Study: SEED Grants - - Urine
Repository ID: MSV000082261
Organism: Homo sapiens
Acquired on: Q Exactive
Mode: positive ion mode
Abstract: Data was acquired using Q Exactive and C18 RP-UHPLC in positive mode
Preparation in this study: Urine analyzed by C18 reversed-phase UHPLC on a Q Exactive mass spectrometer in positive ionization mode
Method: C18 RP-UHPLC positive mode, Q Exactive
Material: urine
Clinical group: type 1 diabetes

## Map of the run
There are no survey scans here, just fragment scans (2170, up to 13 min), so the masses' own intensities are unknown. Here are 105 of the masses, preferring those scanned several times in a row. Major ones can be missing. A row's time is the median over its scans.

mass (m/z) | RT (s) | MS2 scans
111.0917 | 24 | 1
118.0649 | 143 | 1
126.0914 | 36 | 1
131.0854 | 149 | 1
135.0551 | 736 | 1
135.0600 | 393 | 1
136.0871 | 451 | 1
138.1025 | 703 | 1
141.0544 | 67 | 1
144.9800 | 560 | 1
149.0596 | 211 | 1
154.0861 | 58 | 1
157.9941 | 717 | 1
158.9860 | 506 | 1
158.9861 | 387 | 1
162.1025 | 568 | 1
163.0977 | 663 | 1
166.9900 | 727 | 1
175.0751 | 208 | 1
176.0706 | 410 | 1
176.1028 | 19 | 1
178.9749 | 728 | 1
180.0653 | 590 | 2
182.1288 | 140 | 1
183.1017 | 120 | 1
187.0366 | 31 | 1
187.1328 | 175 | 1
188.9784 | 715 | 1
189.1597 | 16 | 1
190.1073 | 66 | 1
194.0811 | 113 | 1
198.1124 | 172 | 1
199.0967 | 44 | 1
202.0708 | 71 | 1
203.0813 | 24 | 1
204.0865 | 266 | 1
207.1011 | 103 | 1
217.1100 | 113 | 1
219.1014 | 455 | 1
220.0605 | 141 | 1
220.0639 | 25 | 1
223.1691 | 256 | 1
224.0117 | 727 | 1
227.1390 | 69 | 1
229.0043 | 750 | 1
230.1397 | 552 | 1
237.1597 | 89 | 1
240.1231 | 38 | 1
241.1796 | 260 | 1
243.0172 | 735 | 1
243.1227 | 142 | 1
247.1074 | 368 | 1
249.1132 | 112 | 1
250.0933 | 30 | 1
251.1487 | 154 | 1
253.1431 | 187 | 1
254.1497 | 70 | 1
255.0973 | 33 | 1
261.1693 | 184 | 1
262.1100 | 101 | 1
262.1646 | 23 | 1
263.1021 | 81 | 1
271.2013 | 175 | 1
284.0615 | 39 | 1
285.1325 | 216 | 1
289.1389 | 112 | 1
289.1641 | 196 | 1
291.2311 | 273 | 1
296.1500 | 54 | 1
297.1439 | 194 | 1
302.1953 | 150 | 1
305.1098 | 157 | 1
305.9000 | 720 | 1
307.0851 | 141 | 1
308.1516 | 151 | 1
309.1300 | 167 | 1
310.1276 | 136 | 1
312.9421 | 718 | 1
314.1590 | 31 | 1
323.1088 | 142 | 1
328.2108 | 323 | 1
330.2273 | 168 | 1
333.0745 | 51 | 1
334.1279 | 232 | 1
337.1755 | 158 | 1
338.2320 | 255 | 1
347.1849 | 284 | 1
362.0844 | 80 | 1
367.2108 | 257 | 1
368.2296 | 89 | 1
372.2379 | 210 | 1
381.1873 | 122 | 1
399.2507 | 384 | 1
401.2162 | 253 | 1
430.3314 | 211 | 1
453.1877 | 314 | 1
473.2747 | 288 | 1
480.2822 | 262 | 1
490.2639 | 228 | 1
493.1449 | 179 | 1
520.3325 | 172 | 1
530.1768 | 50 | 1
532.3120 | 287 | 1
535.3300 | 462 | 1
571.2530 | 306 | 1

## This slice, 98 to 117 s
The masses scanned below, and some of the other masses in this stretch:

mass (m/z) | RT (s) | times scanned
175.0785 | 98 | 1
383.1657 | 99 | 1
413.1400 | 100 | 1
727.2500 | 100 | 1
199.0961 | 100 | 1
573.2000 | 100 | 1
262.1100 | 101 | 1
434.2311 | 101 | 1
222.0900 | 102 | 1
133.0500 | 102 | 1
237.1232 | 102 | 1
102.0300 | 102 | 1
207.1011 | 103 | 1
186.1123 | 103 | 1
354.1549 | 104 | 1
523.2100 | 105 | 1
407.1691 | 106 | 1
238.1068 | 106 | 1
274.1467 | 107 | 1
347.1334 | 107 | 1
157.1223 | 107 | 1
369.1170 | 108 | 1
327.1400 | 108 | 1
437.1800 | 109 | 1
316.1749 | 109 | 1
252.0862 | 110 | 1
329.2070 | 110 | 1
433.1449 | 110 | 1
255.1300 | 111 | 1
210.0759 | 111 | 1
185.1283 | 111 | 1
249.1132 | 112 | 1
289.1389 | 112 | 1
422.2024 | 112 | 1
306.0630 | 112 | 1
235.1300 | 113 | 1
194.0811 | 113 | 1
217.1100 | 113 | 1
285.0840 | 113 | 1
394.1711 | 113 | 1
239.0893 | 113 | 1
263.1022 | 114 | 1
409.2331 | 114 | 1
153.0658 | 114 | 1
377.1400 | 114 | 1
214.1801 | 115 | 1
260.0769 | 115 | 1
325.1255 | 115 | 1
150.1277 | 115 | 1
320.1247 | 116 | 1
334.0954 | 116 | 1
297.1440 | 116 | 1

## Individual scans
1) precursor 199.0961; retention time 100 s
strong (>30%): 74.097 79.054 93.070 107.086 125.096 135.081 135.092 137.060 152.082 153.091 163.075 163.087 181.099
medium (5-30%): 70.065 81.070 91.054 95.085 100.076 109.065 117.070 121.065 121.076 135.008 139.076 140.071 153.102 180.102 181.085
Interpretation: Neutral losses: 2 H2O to 163.075, CH2O2 to 153.091, CH2O2 + H2O to 135.081, C2H2O3 to 125.096. Small ions: 153.102 C8H13N2O+, 152.082 C7H10N3O+, 140.071 C7H10NO2+, 135.092 C8H11N2+, 135.081 C9H11O+, 121.076 C7H9N2+, 121.065 C8H9O+, 109.065 C7H9O+, 107.086 C8H11+, 95.085 C7H11+, 93.070 C7H9+, 91.054 C7H7+, 81.070 C6H9+, 79.054 C6H7+, 70.065 C4H8N+.

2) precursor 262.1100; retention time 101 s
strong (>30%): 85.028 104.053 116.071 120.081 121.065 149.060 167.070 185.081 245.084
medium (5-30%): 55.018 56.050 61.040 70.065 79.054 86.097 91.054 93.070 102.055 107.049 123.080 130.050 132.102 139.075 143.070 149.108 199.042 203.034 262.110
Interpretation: Tentative composition C11H20NO4S+. (p = 0.81).
Peak formulas, by exact mass: 262.110: C11H20NO4S+ precursor | 245.084: C11H17O4S+ (NH3 lost) | 199.042: C9H11O3S+ | 185.081: C9H13O4+ (C2H7NS lost) | 167.070: C9H11O3+ | 149.060: C9H9O2+ | 143.070: C7H11O3+ | 139.075: C8H11O2+ | 132.102: C6H14NO2+ | 130.050: C5H8NO3+ | 123.080: C8H11O+ | 121.065: C8H9O+ | 120.081: C8H10N+ | 116.071: C5H10NO2+ | 107.049: C7H7O+ | 104.053: C4H10NS+ | 102.055: C4H8NO2+ | 93.070: C7H9+ | 91.054: C7H7+ | 86.097: C5H12N+ | 85.028: C4H5O2+ | 79.054: C6H7+ | 70.065: C4H8N+ | 56.050: C3H6N+ | 55.018: C3H3O+

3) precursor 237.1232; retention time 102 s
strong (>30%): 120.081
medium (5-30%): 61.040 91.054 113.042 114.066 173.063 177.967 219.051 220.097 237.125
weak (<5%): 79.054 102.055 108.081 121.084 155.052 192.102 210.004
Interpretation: Ion C12H17N2O3+, likely [M+H]+ of C12H16N2O3; structure open. (p = 0.89).
Peak formulas, by exact mass: 237.125: C12H17N2O3+ precursor | 220.097: C12H14NO3+ (NH3 lost) | 192.102: C11H14NO2+ (CH3NO lost) | 120.081: C8H10N+ | 91.054: C7H7+

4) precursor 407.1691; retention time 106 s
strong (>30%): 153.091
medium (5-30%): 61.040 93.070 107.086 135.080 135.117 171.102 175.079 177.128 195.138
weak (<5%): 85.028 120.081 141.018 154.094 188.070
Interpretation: Small ions: 171.102 C9H15O3+, 135.117 C10H15+, 135.080 C9H11O+, 107.086 C8H11+, 93.070 C7H9+.

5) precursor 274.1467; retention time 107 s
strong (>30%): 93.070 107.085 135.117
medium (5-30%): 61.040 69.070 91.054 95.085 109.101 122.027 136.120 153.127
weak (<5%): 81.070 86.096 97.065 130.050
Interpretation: Composition C13H24NO3S+; not identified further. (p = 0.99).
Peak formulas, by exact mass: 153.127: C10H17O+ | 135.117: C10H15+ | 122.027: C3H8NO2S+ | 109.101: C8H13+ | 107.085: C8H11+ | 97.065: C6H9O+ | 95.085: C7H11+ | 93.070: C7H9+ | 91.054: C7H7+ | 69.070: C5H9+

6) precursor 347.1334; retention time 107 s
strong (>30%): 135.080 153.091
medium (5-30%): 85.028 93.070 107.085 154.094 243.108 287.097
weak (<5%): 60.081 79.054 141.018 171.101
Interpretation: Ion C15H23O9+, likely [M+H]+ of C15H22O9; structure open. (p = 0.74).
Peak formulas, by exact mass: 243.108: C8H19O8+ | 153.091: C9H13O2+ | 141.018: C6H5O4+ | 135.080: C9H11O+ | 107.085: C8H11+ | 93.070: C7H9+ | 85.028: C4H5O2+

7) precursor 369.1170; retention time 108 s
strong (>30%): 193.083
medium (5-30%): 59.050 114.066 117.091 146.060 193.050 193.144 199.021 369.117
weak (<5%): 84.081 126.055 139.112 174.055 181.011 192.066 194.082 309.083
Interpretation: Composition C15H22NaO9+; not identified further. This ion alone may not settle the call. (p = 0.91).
Peak formulas, by exact mass: 369.117: C15H22NaO9+ precursor | 199.021: C6H8NaO6+ | 193.083: C9H14NaO3+ | 193.050: C10H9O4+ | 181.011: C6H6NaO5+ | 117.091: C6H13O2+ | 59.050: C3H7O+

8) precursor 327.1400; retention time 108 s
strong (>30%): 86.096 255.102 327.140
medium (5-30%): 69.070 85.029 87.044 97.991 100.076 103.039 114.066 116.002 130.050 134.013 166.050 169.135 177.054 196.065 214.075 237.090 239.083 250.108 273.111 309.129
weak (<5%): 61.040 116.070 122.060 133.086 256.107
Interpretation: Neutral losses: H2O to 309.129. Small ions: 130.050 C5H8NO3+, 122.060 C7H8NO+, 116.070 C5H10NO2+, 103.039 C4H7O3+, 87.044 C4H7O2+, 86.096 C5H12N+, 85.029 C4H5O2+, 69.070 C5H9+.

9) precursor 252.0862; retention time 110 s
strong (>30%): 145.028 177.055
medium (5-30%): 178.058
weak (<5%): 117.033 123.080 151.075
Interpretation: Composition C12H14NO5+; not identified further. (p = 0.99).
Peak formulas, by exact mass: 177.055: C10H9O3+ (C2H5NO2 lost) | 151.075: C9H11O2+ | 145.028: C9H5O2+

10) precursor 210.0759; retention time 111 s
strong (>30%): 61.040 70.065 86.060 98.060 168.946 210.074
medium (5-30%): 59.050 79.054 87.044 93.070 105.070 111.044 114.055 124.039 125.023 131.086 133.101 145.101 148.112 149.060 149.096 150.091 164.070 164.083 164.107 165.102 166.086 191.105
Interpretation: Tentative composition C10H12NO4+. (p = 0.65).
Peak formulas, by exact mass: 210.074: C10H12NO4+ precursor | 166.086: C9H12NO2+ (CO2 lost) | 164.070: C9H10NO2+ (CH2O2 lost) | 149.060: C9H9O2+ (CH3NO2 lost) | 125.023: C6H5O3+ (C4H7NO lost) | 124.039: C6H6NO2+ (C4H6O2 lost) | 114.055: C5H8NO2+ (C5H4O2 lost) | 111.044: C6H7O2+ (C4H5NO2 lost) | 105.070: C8H9+ | 98.060: C5H8NO+ | 93.070: C7H9+ | 87.044: C4H7O2+ | 86.060: C4H8NO+ | 79.054: C6H7+ | 70.065: C4H8N+ | 59.050: C3H7O+

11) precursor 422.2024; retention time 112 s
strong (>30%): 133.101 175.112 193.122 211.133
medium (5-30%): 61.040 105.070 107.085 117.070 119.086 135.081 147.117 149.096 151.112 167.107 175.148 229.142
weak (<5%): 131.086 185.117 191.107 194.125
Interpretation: Ion C18H32NO10+, likely [M+NH4]+ of C18H28O10; structure open. (p = 0.97).
Peak formulas, by exact mass: 229.142: C12H21O4+ | 211.133: C12H19O3+ | 193.122: C12H17O2+ | 191.107: C12H15O2+ | 185.117: C10H17O3+ | 175.148: C13H19+ | 175.112: C12H15O+ | 167.107: C10H15O2+ | 151.112: C10H15O+ | 149.096: C10H13O+ | 147.117: C11H15+ | 135.081: C9H11O+ | 133.101: C10H13+ | 131.086: C10H11+ | 119.086: C9H11+ | 117.070: C9H9+ | 107.085: C8H11+ | 105.070: C8H9+

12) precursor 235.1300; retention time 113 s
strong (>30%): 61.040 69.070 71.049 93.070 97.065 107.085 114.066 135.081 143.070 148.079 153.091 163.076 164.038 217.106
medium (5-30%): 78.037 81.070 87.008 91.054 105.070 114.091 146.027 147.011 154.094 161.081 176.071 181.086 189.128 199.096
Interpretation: Small ions: 143.070 C7H11O3+, 114.066 C4H8N3O+, 107.085 C8H11+, 97.065 C6H9O+, 93.070 C7H9+, 87.008 C3H3O3+, 81.070 C6H9+, 71.049 C4H7O+, 69.070 C5H9+.

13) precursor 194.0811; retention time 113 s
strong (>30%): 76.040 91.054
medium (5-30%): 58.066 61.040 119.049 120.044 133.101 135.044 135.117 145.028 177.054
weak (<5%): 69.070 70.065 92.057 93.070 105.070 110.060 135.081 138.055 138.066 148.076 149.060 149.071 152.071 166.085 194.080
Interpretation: Likely Phenylacetylglycine, O=C(O)CNC(=O)Cc1ccccc1 (C10H11NO3, [M+H]+). (p = 0.85).
Peak formulas, by exact mass: 194.080: C10H12NO3+ precursor | 177.054: C10H9O3+ (NH3 lost) | 145.028: C9H5O2+ | 138.055: C7H8NO2+ (C3H4O lost) | 135.044: C8H7O2+ (C2H5NO lost) | 120.044: C7H6NO+ (C3H6O2 lost) | 119.049: C8H7O+ from *C(=O)Cc1ccccc1 | 93.070: C7H9+ from *Cc1ccccc1 | 91.054: C7H7+ benzyl/tropylium | 76.040: C2H6NO2+ | 69.070: C5H9+ | 58.066: C3H8N+
Possible structures for C10H11NO3 [M+H]+ (probability): 85% Phenylacetylglycine, O=C(O)CNC(=O)Cc1ccccc1 | 15% none of these

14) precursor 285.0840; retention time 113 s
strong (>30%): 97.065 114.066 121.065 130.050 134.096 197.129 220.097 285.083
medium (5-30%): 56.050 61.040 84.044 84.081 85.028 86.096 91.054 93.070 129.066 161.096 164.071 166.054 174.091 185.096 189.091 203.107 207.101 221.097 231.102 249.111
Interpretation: Ion C13H14N2NaO4+, likely [M+Na]+ of C13H14N2O4; structure open. This ion alone may not settle the call. (p = 0.92).
Peak formulas, by exact mass: 285.083: C13H14N2NaO4+ precursor | 220.097: C12H14NO3+ (CNNaO lost) | 189.091: C12H13O2+ (CHN2NaO2 lost) | 174.091: C11H12NO+ | 164.071: C9H10NO2+ | 161.096: C11H13O+ | 134.096: C9H12N+ | 130.050: C5H8NO3+ | 129.066: C5H9N2O2+ | 121.065: C8H9O+ | 97.065: C6H9O+ | 93.070: C7H9+ | 91.054: C7H7+ | 85.028: C4H5O2+ | 84.081: C5H10N+ | 84.044: C4H6NO+ | 56.050: C3H6N+

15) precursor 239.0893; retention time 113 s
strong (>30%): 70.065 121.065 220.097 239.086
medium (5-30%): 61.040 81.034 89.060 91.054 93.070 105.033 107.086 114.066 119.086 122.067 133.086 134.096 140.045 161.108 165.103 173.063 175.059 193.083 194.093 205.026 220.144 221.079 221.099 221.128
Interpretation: Neutral losses: H2O to 221.079, CH2O2 to 193.083. Small ions: 165.103 C9H13N2O+, 134.096 C9H12N+, 133.086 C6H13O3+, 114.066 C4H8N3O+, 107.086 C8H11+, 93.070 C7H9+, 89.060 C4H9O2+, 81.034 C5H5O+, 70.065 C4H8N+.

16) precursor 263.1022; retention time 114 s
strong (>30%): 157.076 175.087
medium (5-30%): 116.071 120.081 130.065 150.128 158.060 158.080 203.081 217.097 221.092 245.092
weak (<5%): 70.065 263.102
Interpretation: Appears at about the same time as scan 14, and together they fit one molecule, C13H14N2O4, as [M+Na]+ there and [M+H]+ here. The ion is then C13H15N2O4+.
Peak formulas, by exact mass: 263.102: C13H15N2O4+ precursor | 245.092: C13H13N2O3+ (H2O lost) | 221.092: C11H13N2O3+ (C2H2O lost) | 217.097: C12H13N2O2+ (CH2O2 lost) | 203.081: C11H11N2O2+ (C2H4O2 lost) | 175.087: C10H11N2O+ (C3H4O3 lost) | 158.060: C10H8NO+ | 157.076: C10H9N2+ | 130.065: C9H8N+ | 120.081: C8H10N+ | 116.071: C5H10NO2+

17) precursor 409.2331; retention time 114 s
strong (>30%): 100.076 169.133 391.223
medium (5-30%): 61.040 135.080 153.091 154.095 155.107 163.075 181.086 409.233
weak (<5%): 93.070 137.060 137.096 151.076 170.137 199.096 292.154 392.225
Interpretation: Neutral losses: H2O to 391.223. Ranked ion formulas (unconfirmed): C21H33N2O6+ 0.85. Top candidate: [M+H]+ of C21H32N2O6. Assuming C21H33N2O6+: assigned product ions: 391.223 C21H31N2O5+, 199.096 C10H15O4+, 181.086 C10H13O3+, 169.133 C9H17N2O+, 163.075 C10H11O2+, 155.107 C9H15O2+, 153.091 C9H13O2+, 135.080 C9H11O+, 100.076 C5H10NO+.

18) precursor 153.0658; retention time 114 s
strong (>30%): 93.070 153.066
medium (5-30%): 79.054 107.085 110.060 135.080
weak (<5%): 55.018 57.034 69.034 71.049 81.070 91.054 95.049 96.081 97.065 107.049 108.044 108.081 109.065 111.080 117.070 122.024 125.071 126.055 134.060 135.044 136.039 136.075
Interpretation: Composition C7H9N2O2+; not identified further.

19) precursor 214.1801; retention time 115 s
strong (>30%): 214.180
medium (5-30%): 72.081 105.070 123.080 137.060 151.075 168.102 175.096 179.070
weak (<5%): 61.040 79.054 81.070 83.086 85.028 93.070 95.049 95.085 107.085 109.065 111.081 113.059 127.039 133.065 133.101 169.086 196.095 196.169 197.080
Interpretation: Composition C12H24NO2+; not identified further. (p = 0.93).
Peak formulas, by exact mass: 214.180: C12H24NO2+ precursor | 196.169: C12H22NO+ (H2O lost) | 133.101: C10H13+ | 113.059: C6H9O2+ | 111.081: C7H11O+ | 109.065: C7H9O+ | 107.085: C8H11+ | 105.070: C8H9+ | 95.085: C7H11+ | 95.049: C6H7O+ | 93.070: C7H9+ | 85.028: C4H5O2+ | 83.086: C6H11+ | 81.070: C6H9+ | 79.054: C6H7+

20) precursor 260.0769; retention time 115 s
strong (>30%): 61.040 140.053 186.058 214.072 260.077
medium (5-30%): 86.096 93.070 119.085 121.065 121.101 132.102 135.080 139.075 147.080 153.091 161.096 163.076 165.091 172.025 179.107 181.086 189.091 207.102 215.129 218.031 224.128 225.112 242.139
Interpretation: Neutral losses: C3H6 to 218.031, CH2O2 to 214.072. Small ions: 172.025 C6H6NO5+, 86.096 C5H12N+.

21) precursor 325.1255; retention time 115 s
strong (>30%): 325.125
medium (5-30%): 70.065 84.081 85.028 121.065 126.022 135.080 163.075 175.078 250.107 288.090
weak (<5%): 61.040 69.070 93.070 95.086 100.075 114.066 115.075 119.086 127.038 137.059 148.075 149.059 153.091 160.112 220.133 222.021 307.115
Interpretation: Neutral losses: H2O to 307.115. Small ions: 160.112 C11H14N+, 119.086 C9H11+, 95.086 C7H11+, 93.070 C7H9+, 85.028 C4H5O2+, 84.081 C5H10N+, 70.065 C4H8N+, 69.070 C5H9+.

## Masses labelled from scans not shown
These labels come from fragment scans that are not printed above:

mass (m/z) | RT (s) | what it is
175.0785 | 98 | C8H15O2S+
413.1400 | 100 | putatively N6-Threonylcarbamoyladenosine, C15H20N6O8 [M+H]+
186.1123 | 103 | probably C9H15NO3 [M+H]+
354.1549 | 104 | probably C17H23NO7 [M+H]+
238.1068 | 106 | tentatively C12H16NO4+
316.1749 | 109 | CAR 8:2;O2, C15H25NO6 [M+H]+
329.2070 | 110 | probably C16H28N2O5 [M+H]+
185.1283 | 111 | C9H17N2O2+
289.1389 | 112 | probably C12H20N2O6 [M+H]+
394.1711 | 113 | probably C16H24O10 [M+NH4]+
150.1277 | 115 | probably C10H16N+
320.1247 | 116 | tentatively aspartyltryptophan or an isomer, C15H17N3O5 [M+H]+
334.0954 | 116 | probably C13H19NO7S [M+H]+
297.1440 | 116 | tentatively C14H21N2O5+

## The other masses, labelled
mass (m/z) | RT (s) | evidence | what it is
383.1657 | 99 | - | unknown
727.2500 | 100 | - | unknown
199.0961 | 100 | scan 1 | unknown
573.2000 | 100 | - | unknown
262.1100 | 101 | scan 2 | tentatively C11H20NO4S+
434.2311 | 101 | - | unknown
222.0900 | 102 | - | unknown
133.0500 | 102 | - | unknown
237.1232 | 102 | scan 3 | probably C12H16N2O3 [M+H]+
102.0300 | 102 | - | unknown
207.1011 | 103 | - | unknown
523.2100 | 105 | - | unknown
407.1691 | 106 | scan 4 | unknown
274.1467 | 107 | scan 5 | C13H24NO3S+
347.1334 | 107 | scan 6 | probably C15H22O9 [M+H]+
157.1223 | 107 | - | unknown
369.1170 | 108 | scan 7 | probably C15H22NaO9+
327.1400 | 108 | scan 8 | unknown
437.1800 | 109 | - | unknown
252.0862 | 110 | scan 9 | C12H14NO5+
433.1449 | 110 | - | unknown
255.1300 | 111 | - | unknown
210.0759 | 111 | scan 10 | tentatively C10H12NO4+
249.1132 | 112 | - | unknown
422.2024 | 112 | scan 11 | probably C18H28O10 [M+NH4]+
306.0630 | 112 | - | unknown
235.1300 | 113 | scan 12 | unknown
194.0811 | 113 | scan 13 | likely Phenylacetylglycine, C10H11NO3 [M+H]+
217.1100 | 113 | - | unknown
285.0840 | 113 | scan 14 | probably C13H14N2O4 [M+Na]+
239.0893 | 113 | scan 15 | unknown
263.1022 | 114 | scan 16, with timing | probably [M+H]+ of the molecule that gives 285.0840 (C13H14N2O4)
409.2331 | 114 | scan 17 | unknown
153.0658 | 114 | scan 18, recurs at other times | probably C7H9N2O2+ (perhaps background, or a peak's tail)
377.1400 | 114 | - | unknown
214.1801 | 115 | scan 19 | C12H24NO2+
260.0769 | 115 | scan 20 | unknown
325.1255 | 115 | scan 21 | unknown

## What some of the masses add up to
- At 113 s, 2 masses probably come from one molecule, C13H14N2O4: 285.0840 [M+Na]+ and 263.1022 [M+H]+.